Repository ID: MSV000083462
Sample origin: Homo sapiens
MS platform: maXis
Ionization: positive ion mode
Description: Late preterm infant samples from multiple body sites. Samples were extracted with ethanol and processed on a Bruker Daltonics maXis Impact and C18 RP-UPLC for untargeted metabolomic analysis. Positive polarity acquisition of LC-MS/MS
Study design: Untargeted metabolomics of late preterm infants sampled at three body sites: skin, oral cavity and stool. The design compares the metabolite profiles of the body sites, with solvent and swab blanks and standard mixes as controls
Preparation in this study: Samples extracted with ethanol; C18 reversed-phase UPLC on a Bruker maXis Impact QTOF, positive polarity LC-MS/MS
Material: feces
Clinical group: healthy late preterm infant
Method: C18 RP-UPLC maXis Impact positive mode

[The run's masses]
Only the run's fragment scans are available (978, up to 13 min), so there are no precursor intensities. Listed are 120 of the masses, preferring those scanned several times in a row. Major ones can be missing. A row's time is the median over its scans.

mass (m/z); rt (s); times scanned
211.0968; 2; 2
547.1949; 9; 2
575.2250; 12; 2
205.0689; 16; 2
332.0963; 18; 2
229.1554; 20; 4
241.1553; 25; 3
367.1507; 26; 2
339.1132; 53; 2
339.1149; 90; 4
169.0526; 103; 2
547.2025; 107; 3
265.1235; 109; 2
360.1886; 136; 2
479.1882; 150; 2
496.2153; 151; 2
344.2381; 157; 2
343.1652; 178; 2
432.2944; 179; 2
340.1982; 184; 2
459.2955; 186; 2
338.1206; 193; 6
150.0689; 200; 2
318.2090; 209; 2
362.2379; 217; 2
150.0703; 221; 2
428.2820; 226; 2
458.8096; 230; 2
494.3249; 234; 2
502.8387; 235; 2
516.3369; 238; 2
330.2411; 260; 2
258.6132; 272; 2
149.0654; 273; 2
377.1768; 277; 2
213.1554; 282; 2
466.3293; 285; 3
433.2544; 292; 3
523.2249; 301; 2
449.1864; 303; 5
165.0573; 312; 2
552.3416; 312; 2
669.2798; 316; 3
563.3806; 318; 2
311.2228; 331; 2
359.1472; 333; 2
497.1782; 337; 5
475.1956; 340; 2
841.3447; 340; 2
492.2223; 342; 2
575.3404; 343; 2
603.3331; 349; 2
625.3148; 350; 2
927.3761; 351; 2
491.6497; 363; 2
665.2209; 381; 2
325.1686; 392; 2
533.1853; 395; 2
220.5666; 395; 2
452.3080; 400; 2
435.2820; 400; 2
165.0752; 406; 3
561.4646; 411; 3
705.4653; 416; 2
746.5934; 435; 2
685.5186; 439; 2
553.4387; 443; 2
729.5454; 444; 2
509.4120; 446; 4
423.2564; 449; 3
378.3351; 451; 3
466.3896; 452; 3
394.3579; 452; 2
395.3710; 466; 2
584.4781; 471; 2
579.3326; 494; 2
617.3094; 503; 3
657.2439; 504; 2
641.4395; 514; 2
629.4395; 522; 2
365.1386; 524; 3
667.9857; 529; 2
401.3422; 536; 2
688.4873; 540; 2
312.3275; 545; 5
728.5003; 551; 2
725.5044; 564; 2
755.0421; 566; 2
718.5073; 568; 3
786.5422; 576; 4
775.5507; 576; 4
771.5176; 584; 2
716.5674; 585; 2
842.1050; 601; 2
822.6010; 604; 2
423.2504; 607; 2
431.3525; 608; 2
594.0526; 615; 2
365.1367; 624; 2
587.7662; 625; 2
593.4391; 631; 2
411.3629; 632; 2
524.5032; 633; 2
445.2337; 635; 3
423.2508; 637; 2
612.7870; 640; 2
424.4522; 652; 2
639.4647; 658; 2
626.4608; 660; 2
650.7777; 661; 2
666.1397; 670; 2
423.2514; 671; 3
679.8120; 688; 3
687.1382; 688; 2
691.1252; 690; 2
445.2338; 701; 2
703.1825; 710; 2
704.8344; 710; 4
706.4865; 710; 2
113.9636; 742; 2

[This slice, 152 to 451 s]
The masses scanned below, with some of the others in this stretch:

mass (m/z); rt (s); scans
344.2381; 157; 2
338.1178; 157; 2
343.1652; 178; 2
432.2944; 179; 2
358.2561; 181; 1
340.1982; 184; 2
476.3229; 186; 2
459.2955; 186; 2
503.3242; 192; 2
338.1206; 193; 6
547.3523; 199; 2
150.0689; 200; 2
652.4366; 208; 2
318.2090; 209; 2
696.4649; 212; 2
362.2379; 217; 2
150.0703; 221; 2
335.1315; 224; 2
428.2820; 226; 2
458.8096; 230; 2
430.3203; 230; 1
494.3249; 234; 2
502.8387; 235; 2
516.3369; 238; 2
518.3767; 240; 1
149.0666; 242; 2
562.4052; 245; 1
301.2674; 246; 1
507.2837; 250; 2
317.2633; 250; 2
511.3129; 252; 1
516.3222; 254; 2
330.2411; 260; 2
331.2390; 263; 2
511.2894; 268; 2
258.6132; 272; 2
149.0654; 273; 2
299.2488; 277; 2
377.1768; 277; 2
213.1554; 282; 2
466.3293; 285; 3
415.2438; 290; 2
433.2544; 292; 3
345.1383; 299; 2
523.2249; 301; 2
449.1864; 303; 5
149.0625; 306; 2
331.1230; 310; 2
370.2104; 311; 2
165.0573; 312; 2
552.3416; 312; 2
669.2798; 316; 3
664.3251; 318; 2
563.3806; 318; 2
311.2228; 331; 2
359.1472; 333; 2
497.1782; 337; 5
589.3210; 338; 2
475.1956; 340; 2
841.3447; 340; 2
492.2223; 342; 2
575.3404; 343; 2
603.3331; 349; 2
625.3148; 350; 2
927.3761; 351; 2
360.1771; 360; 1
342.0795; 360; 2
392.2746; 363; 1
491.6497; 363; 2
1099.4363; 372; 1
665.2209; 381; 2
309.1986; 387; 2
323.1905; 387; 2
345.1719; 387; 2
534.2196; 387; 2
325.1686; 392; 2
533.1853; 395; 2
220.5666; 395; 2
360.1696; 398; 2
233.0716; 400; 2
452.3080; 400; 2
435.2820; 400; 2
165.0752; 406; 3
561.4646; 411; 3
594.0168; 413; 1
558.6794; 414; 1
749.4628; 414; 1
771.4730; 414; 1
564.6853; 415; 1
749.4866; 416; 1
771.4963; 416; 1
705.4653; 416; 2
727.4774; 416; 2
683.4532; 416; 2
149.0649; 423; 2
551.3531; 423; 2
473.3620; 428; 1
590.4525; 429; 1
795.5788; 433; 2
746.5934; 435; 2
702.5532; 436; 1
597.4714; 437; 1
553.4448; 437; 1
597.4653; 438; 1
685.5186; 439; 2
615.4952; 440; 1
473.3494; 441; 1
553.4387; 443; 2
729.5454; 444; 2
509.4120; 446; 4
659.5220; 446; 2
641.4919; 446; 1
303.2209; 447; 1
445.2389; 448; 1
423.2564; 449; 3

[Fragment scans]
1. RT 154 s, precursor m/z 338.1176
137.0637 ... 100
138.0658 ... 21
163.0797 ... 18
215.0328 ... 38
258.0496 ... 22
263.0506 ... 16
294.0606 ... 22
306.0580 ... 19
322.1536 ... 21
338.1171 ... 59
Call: Candidate ion formulas, none certain: C16H18F2N3OS+, score 0.87. The first would be C16H17F2N3OS as [M+H]+. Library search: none.

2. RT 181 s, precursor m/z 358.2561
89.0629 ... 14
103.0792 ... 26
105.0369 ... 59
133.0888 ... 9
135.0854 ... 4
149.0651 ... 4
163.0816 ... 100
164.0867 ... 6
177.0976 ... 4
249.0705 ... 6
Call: Tentative composition C19H36NO5+. The call may need more than this one scan. Much of the strong signal is not assigned to this ion.

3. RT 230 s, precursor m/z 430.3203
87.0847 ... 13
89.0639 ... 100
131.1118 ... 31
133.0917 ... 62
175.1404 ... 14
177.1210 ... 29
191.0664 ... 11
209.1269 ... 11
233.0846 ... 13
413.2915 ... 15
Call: Neutral losses: NH3 to 413.2915. No confident formula. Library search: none.

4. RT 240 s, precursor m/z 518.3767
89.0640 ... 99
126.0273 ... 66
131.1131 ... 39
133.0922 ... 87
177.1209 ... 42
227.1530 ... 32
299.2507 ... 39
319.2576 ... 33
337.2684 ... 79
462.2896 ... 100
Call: No confident formula. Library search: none.

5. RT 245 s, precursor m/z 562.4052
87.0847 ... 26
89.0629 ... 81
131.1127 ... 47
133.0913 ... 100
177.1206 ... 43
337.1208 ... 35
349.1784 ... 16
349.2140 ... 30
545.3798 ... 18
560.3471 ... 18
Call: Neutral losses: NH3 to 545.3798. No confident formula. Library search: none.

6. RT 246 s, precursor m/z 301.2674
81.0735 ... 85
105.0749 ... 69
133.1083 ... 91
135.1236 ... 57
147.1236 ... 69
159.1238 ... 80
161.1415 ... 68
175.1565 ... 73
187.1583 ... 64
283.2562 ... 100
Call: Neutral losses: H2O to 283.2562. Low-mass fragments fit 147.1236 C5H15N4O+. No confident formula. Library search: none.

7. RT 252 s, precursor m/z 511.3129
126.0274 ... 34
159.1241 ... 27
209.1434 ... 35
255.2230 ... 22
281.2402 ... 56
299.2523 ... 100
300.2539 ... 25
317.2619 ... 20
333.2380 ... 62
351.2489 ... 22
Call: No confident formula. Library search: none.

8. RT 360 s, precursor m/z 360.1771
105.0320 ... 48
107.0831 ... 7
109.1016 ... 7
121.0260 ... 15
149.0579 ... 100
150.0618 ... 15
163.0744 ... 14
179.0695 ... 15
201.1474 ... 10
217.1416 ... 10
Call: The ion is C20H26NO5+. A better scan would help confirm this. Much of the strong signal is not assigned to this ion.

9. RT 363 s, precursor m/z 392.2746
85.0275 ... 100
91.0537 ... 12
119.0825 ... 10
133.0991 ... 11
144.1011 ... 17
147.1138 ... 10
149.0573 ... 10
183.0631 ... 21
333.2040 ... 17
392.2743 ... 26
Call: Tentative composition C21H39NNaO4+. This ion alone may not settle the call.
Fragment ions: 144.1011 = C7H14NO2+; 149.0573 = C7H10NaO2+; 183.0631 = C7H12NaO4+; 333.2040 = C18H30NaO4+ (loss of C3H9N); 392.2743 = C21H39NNaO4+ (precursor)

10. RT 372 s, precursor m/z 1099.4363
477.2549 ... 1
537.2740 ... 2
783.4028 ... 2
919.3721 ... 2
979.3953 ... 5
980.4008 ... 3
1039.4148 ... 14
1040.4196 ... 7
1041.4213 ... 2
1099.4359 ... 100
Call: Neutral losses: C2H4O2 to 1039.4148, C6H12O6 to 919.3721. No confident formula. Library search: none.

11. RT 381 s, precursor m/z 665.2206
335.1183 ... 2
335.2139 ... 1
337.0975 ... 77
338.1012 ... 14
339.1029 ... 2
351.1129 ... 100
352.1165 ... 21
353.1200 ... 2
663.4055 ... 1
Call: Candidate ion formulas, none certain: C35H37O13+, score 0.12. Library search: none.

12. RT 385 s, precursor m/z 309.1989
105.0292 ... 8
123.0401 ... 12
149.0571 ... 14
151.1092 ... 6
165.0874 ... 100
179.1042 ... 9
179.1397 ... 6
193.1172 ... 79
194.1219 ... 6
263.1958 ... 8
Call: Candidate ion formulas, none certain: C13H29N2O6+, score 0.51. The first would be C13H28N2O6 as [M+H]+. Under C13H29N2O6+: assigned ions: 263.1958 C12H27N2O4+, 193.1172 C7H17N2O4+, 179.1397 C7H19N2O3+, 179.1042 C6H15N2O4+, 165.0874 C5H13N2O4+, 151.1092 C5H15N2O3+, 149.0571 C4H9N2O4+, 123.0401 C2H7N2O4+, 105.0292 C2H5N2O3+. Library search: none.

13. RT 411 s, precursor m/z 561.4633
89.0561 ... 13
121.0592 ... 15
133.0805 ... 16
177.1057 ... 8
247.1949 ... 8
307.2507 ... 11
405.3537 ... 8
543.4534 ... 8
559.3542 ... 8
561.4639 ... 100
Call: Neutral losses: H2O to 543.4534. No confident formula. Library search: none.

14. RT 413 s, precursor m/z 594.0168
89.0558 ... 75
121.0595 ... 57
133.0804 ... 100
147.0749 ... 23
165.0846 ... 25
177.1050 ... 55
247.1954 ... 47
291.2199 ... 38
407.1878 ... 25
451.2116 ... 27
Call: Low-mass fragments fit 147.0749 C5H11N2O3+. No confident formula. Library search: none.

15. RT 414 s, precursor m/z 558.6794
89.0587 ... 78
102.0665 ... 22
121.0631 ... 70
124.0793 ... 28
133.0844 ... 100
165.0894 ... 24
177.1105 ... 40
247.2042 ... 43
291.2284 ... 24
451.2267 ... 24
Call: Low-mass fragments fit 89.0587 C4H9O2+. Often a marker: 89.0587 (polyethylene glycol unit); isomers are possible. No confident formula. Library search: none.

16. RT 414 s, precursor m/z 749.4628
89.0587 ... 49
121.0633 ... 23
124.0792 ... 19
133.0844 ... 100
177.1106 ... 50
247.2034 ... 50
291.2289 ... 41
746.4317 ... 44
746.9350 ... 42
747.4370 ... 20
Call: Low-mass fragments fit 89.0587 C4H9O2+. Often a marker: 89.0587 (polyethylene glycol unit); isomers are possible. No confident formula. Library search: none.

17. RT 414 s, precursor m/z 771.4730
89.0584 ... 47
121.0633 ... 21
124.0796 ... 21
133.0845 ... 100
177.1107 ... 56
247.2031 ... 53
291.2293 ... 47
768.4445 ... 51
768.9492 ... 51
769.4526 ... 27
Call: Low-mass fragments fit 89.0584 C4H9O2+. Often a marker: 89.0584 (polyethylene glycol unit); isomers are possible. No confident formula. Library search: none.

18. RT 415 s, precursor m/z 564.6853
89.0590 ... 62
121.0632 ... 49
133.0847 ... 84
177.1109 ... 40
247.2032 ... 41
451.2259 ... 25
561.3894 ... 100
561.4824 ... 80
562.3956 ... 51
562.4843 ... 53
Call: Low-mass fragments fit 89.0590 C4H9O2+. Often a marker: 89.0590 (polyethylene glycol unit); isomers are possible. No confident formula. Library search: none.

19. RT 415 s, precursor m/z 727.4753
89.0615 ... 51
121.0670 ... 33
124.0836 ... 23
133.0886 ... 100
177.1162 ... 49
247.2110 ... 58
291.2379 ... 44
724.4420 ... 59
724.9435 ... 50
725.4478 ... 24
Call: Low-mass fragments fit 89.0615 C4H9O2+. Often a marker: 89.0615 (polyethylene glycol unit); isomers are possible. No confident formula. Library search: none.

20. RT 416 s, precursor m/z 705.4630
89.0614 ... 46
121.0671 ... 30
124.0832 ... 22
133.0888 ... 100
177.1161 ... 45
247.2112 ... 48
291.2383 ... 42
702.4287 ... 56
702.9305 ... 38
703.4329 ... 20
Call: Low-mass fragments fit 89.0614 C4H9O2+. Often a marker: 89.0614 (polyethylene glycol unit); isomers are possible. No confident formula. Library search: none.

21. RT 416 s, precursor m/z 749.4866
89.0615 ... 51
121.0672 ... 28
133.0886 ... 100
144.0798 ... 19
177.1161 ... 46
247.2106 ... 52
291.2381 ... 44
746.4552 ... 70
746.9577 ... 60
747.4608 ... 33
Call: Low-mass fragments fit 89.0615 C4H9O2+. Often a marker: 89.0615 (polyethylene glycol unit); isomers are possible. No confident formula. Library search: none.

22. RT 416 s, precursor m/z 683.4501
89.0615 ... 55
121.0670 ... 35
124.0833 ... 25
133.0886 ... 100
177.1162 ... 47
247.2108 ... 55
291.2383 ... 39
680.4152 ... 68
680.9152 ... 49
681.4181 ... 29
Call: Low-mass fragments fit 89.0615 C4H9O2+. Often a marker: 89.0615 (polyethylene glycol unit); isomers are possible. No confident formula. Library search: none.

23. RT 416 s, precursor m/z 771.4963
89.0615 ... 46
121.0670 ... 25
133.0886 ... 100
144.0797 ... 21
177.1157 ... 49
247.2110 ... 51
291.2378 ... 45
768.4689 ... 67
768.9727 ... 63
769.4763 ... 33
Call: Low-mass fragments fit 89.0615 C4H9O2+. Often a marker: 89.0615 (polyethylene glycol unit); isomers are possible. No confident formula. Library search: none.

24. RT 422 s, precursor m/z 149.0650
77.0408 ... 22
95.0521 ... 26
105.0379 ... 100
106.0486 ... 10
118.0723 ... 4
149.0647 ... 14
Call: Low-mass fragments fit 106.0486 C3H8NO3+. Candidate ion formulas, none certain: C6H13O2S+, score 0.11. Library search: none.

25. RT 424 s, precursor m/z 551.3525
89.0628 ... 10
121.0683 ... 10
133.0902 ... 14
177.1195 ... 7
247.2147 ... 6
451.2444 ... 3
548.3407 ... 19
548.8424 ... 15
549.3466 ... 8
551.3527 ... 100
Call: Tentative composition C29H52NaO8+. This ion alone may not settle the call.

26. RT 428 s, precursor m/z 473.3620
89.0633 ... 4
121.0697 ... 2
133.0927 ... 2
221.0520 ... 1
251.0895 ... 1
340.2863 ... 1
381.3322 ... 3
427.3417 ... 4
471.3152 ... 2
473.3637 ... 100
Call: Tentative composition C30H49O4+. A better scan would help confirm this.

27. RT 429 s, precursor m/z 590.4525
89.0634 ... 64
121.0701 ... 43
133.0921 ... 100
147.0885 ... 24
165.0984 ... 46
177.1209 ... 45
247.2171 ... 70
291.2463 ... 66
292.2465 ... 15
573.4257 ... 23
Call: Neutral losses: NH3 to 573.4257. No confident formula. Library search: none.

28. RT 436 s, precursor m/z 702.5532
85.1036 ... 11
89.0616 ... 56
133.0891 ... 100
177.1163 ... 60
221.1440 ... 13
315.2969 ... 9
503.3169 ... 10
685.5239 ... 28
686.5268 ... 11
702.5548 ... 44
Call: Neutral losses: NH3 to 685.5239. Low-mass fragments fit 89.0616 C4H9O2+. Often a marker: 89.0616 (polyethylene glycol unit); isomers are possible. No confident formula. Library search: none.

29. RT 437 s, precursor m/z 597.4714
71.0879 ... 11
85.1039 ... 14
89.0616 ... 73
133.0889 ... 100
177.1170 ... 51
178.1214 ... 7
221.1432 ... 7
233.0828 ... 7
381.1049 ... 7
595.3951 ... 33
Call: Low-mass fragments fit 89.0616 C4H9O2+. Often a marker: 89.0616 (polyethylene glycol unit); isomers are possible. No confident formula. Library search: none.

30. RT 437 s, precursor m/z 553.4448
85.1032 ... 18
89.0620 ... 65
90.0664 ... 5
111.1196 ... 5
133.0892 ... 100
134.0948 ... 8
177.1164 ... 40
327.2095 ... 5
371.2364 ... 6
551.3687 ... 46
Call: Tentative composition C28H61N2O8+. This ion alone may not settle the call.
Fragment ions: 85.1032 = C6H13+; 327.2095 = C13H31N2O7+; 371.2364 = C15H35N2O8+

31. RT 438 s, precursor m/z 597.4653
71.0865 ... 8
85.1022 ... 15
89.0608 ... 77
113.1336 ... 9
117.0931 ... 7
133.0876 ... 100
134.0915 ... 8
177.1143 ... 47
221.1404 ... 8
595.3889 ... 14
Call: Ion C31H65O10+, likely [M+H]+ of C31H64O10; structure open. Class: Organooxygen compounds. A better scan would help confirm this.
Structure candidates for C31H64O10 [M+H]+, most likely first: CCCCCCCCCCCCCOCCOCCOCCOCCOCCOCCOCCOCCOCCO (21%); CC(C)CCCCCCCCCCOCCOCCOCCOCCOCCOCCOCCOCCOCCO (3%); CCCCCCCCCCC(C)COCCOCCOCCOCCOCCOCCOCCOCCOCCO (3%); none of these (73%)
Fragment ions: 71.0865 = C5H11+; 85.1022 = C6H13+; 89.0608 = C4H9O2+; 113.1336 = C8H17+; 117.0931 = C6H13O2+; 133.0876 = C6H13O3+; 177.1143 = C8H17O4+; 221.1404 = C10H21O5+

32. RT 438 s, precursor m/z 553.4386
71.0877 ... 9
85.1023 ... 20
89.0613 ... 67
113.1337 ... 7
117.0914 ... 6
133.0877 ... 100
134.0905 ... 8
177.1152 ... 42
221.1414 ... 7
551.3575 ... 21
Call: Ion C29H61O9+, likely [M+H]+ of C29H60O9; structure open. A better scan would help confirm this.
Structure candidates for C29H60O9 [M+H]+, most likely first: CCCCCCCCCCCCCOCCOCCOCCOCCOCCOCCOCCOCCO (17%); none of these (83%)
Fragment ions: 85.1023 = C6H13+; 89.0613 = C4H9O2+; 113.1337 = C8H17+; 117.0914 = C6H13O2+; 133.0877 = C6H13O3+; 221.1414 = C10H21O5+

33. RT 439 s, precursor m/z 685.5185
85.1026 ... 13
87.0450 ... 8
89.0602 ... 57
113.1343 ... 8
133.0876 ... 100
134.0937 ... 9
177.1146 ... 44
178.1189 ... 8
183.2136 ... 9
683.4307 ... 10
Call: [M+H]+ of C35H72O12; a weak lead is CCCCCCCCCCCCCOCCOCCOCCOCCOCCOCCOCCOCCOCCOCCOCCO or something close to it. Class: Organooxygen compounds.
Structure candidates for C35H72O12 [M+H]+, most likely first: CCCCCCCCCCCCCOCCOCCOCCOCCOCCOCCOCCOCCOCCOCCOCCO (42%); CC(C)CCCCCCCCCCOCCOCCOCCOCCOCCOCCOCCOCCOCCOCCOCCO (5%); none of these (53%)
Fragment ions: 85.1026 = C6H13+; 87.0450 = C4H7O2+; 89.0602 = C4H9O2+; 113.1343 = C8H17+; 133.0876 = C6H13O3+; 177.1146 = C8H17O4+

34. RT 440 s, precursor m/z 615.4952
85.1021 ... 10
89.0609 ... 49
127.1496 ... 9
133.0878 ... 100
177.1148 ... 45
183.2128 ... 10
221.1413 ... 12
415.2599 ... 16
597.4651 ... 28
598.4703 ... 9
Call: Tentative composition C37H68NaO5+. The call may need more than this one scan.
Fragment ions: 85.1021 = C6H13+; 127.1496 = C9H19+; 183.2128 = C13H27+

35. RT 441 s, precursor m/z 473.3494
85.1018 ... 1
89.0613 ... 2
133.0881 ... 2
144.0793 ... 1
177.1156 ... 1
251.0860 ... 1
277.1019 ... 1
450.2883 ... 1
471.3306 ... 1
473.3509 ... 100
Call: Ion C24H50NaO7+, likely [M+Na]+ of C24H50O7; structure open. A better scan would help confirm this.
Structure candidates for C24H50O7 [M+Na]+, most likely first: Hexaethylene glycol monododecyl ether, CCCCCCCCCCCCOCCOCCOCCOCCOCCOCCO (33%); none of these (67%)
Fragment ions: 85.1018 = C6H13+; 473.3509 = C24H50NaO7+ (precursor)

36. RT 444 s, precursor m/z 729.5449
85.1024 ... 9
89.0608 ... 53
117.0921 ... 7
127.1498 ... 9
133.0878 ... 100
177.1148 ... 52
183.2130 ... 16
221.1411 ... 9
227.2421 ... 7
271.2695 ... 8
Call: Tentative composition C37H77O13+. This ion alone may not settle the call.
Fragment ions: 85.1024 = C6H13+; 89.0608 = C4H9O2+; 117.0921 = C6H13O2+; 127.1498 = C9H19+; 133.0878 = C6H13O3+; 183.2130 = C13H27+; 221.1411 = C10H21O5+

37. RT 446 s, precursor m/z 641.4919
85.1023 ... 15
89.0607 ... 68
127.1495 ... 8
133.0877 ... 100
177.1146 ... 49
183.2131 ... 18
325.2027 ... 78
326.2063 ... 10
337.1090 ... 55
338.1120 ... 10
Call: Ion C33H69O11+, likely [M+H]+ of C33H68O11; structure open. A better scan would help confirm this.
Structure candidates for C33H68O11 [M+H]+, most likely first: C13-Alcohol-10-ethoxylate, CCCCCCCCCCCCCOCCOCCOCCOCCOCCOCCOCCOCCOCCOCCO (24%); none of these (76%)
Fragment ions: 85.1023 = C6H13+; 89.0607 = C4H9O2+; 127.1495 = C9H19+; 133.0877 = C6H13O3+; 177.1146 = C8H17O4+; 183.2131 = C13H27+; 325.2027 = C18H29O5+

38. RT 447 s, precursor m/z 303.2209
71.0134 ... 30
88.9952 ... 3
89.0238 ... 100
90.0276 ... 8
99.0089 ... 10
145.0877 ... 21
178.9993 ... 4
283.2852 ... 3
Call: Ion C16H31O5+, likely [M+H]+ of C16H30O5; structure open. A better scan would help confirm this.
Structure candidates for C16H30O5 [M+H]+, most likely first: dibutyl 2-butoxybutanedioate, CCCCOC(=O)CC(OCCCC)C(=O)OCCCC (42%); bis(2-methylpropyl) 2-(2-methylpropoxy)butanedioate, CC(C)COC(=O)CC(OCC(C)C)C(=O)OCC(C)C (7%); none of these (51%)
Fragment ions: 71.0134 = C3H3O2+; 89.0238 = C3H5O3+; 99.0089 = C4H3O3+; 145.0877 = C7H13O3+

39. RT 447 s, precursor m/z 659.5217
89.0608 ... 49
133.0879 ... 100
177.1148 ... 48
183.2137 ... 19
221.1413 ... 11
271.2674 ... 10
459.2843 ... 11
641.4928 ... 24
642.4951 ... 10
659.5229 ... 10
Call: Tentative composition C39H72NaO6+.

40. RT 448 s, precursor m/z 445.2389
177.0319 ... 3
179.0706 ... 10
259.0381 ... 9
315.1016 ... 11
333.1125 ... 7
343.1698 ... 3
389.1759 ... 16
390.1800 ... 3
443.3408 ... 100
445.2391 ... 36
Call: Tentative composition C20H39NaO7P+. A better scan would help confirm this. Much of the strong signal is not assigned to this ion.

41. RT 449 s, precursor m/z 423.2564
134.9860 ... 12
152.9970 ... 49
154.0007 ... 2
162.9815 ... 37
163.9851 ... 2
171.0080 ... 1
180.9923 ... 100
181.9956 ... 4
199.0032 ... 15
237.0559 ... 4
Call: Tentative composition C20H40O7P+. A better scan would help confirm this. Much of the strong signal is not assigned to this ion.

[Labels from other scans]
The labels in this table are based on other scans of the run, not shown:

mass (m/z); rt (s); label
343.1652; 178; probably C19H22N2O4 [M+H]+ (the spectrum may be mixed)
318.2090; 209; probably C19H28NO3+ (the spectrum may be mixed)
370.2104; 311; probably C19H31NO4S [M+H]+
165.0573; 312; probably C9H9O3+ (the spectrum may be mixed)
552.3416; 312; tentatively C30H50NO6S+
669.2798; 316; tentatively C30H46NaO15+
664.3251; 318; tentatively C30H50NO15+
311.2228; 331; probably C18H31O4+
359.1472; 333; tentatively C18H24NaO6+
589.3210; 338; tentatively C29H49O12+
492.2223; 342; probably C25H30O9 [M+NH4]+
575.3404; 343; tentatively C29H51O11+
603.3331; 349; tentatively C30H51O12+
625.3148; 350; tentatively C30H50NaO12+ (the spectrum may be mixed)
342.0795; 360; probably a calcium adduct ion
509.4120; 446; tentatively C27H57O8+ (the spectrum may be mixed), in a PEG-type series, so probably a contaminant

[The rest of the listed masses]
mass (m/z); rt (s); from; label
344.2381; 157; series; probably an ethoxylated polymer, one of a series 44.026 Da apart in neutral mass
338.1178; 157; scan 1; no label
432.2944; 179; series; probably an ethoxylated polymer, one of a series 44.026 Da apart in neutral mass
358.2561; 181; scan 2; tentatively C19H36NO5+ (the spectrum may be mixed)
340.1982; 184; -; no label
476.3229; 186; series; probably an ethoxylated polymer, one of a series 44.026 Da apart in neutral mass
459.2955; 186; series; probably an ethoxylated polymer, one of a series 44.026 Da apart in neutral mass
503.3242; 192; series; probably an ethoxylated polymer, one of a series 44.026 Da apart in neutral mass
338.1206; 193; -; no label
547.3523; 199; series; probably an ethoxylated polymer, one of a series 44.026 Da apart in neutral mass
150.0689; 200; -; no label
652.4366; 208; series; probably an ethoxylated polymer, one of a series 44.026 Da apart in neutral mass
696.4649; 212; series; probably an ethoxylated polymer, one of a series 44.026 Da apart in neutral mass
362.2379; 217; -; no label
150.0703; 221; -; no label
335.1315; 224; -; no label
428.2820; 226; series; probably an ethoxylated polymer, one of a series 44.026 Da apart in neutral mass
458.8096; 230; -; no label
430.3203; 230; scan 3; no label
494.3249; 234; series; probably an ethoxylated polymer, one of a series 44.026 Da apart in neutral mass
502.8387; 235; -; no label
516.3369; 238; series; probably an ethoxylated polymer, one of a series 44.026 Da apart in neutral mass
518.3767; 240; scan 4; no label
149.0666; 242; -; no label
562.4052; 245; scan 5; no label
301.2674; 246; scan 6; no label
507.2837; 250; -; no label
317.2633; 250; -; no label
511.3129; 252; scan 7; no label
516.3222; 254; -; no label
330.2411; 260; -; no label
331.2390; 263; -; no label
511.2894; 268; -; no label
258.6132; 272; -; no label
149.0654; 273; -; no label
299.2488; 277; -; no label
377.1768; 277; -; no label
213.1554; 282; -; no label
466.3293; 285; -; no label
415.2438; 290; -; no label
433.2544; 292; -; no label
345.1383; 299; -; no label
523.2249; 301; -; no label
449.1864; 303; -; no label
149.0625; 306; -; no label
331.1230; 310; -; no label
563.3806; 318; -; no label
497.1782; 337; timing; probably [M+Na]+ of the molecule that gives 492.2223 (C25H30O9)
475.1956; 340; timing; probably [M+H]+ of the molecule that gives 492.2223 (C25H30O9)
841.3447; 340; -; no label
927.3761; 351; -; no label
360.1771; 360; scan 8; probably C20H26NO5+ (the spectrum may be mixed)
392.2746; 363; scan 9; tentatively C21H39NNaO4+
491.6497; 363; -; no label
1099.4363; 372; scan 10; no label
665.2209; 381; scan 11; no label
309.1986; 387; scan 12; no label
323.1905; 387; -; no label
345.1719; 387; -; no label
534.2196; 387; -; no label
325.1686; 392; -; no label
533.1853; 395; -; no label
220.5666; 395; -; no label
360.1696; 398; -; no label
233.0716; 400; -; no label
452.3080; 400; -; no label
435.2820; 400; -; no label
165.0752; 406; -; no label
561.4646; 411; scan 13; no label
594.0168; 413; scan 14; no label
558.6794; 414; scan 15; no label
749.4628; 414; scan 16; no label
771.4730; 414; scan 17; no label
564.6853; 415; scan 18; no label
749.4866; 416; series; probably an ethoxylated polymer, one of a series 44.026 Da apart in neutral mass
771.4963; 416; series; probably an ethoxylated polymer, one of a series 44.026 Da apart in neutral mass
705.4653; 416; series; probably an ethoxylated polymer, one of a series 44.026 Da apart in neutral mass
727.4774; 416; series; probably an ethoxylated polymer, one of a series 44.026 Da apart in neutral mass
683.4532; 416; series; probably an ethoxylated polymer, one of a series 44.026 Da apart in neutral mass
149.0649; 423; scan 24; no label
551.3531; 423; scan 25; tentatively C29H52NaO8+
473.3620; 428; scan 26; tentatively C30H49O4+
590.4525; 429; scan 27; no label
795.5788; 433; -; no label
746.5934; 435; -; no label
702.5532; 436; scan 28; no label
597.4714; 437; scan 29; no label
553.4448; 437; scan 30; tentatively C28H61N2O8+
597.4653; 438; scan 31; probably C31H64O10 [M+H]+, in a PEG-type series, so probably a contaminant
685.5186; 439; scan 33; tentatively CCCCCCCCCCCCCOCCOCCOCCOCCOCCOCCOCCOCCOCCOCCOCCO or an isomer, C35H72O12 [M+H]+, usually a lab contaminant
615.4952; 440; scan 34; tentatively C37H68NaO5+
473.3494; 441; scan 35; probably C24H50O7 [M+Na]+
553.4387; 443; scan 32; probably C29H60O9 [M+H]+, in a PEG-type series, so probably a contaminant
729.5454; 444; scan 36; tentatively C37H77O13+, in a PEG-type series, so probably a contaminant
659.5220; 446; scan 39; tentatively C39H72NaO6+
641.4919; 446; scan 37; probably C33H68O11 [M+H]+, in a PEG-type series, so probably a contaminant
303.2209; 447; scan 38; probably C16H30O5 [M+H]+
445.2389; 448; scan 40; tentatively C20H39NaO7P+ (the spectrum may be mixed)
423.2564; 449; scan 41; tentatively C20H40O7P+ (the spectrum may be mixed)

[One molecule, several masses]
- At 342 s, 3 masses probably come from one molecule, C25H30O9: 492.2223 [M+NH4]+, 475.1956 [M+H]+ and 497.1782 [M+Na]+.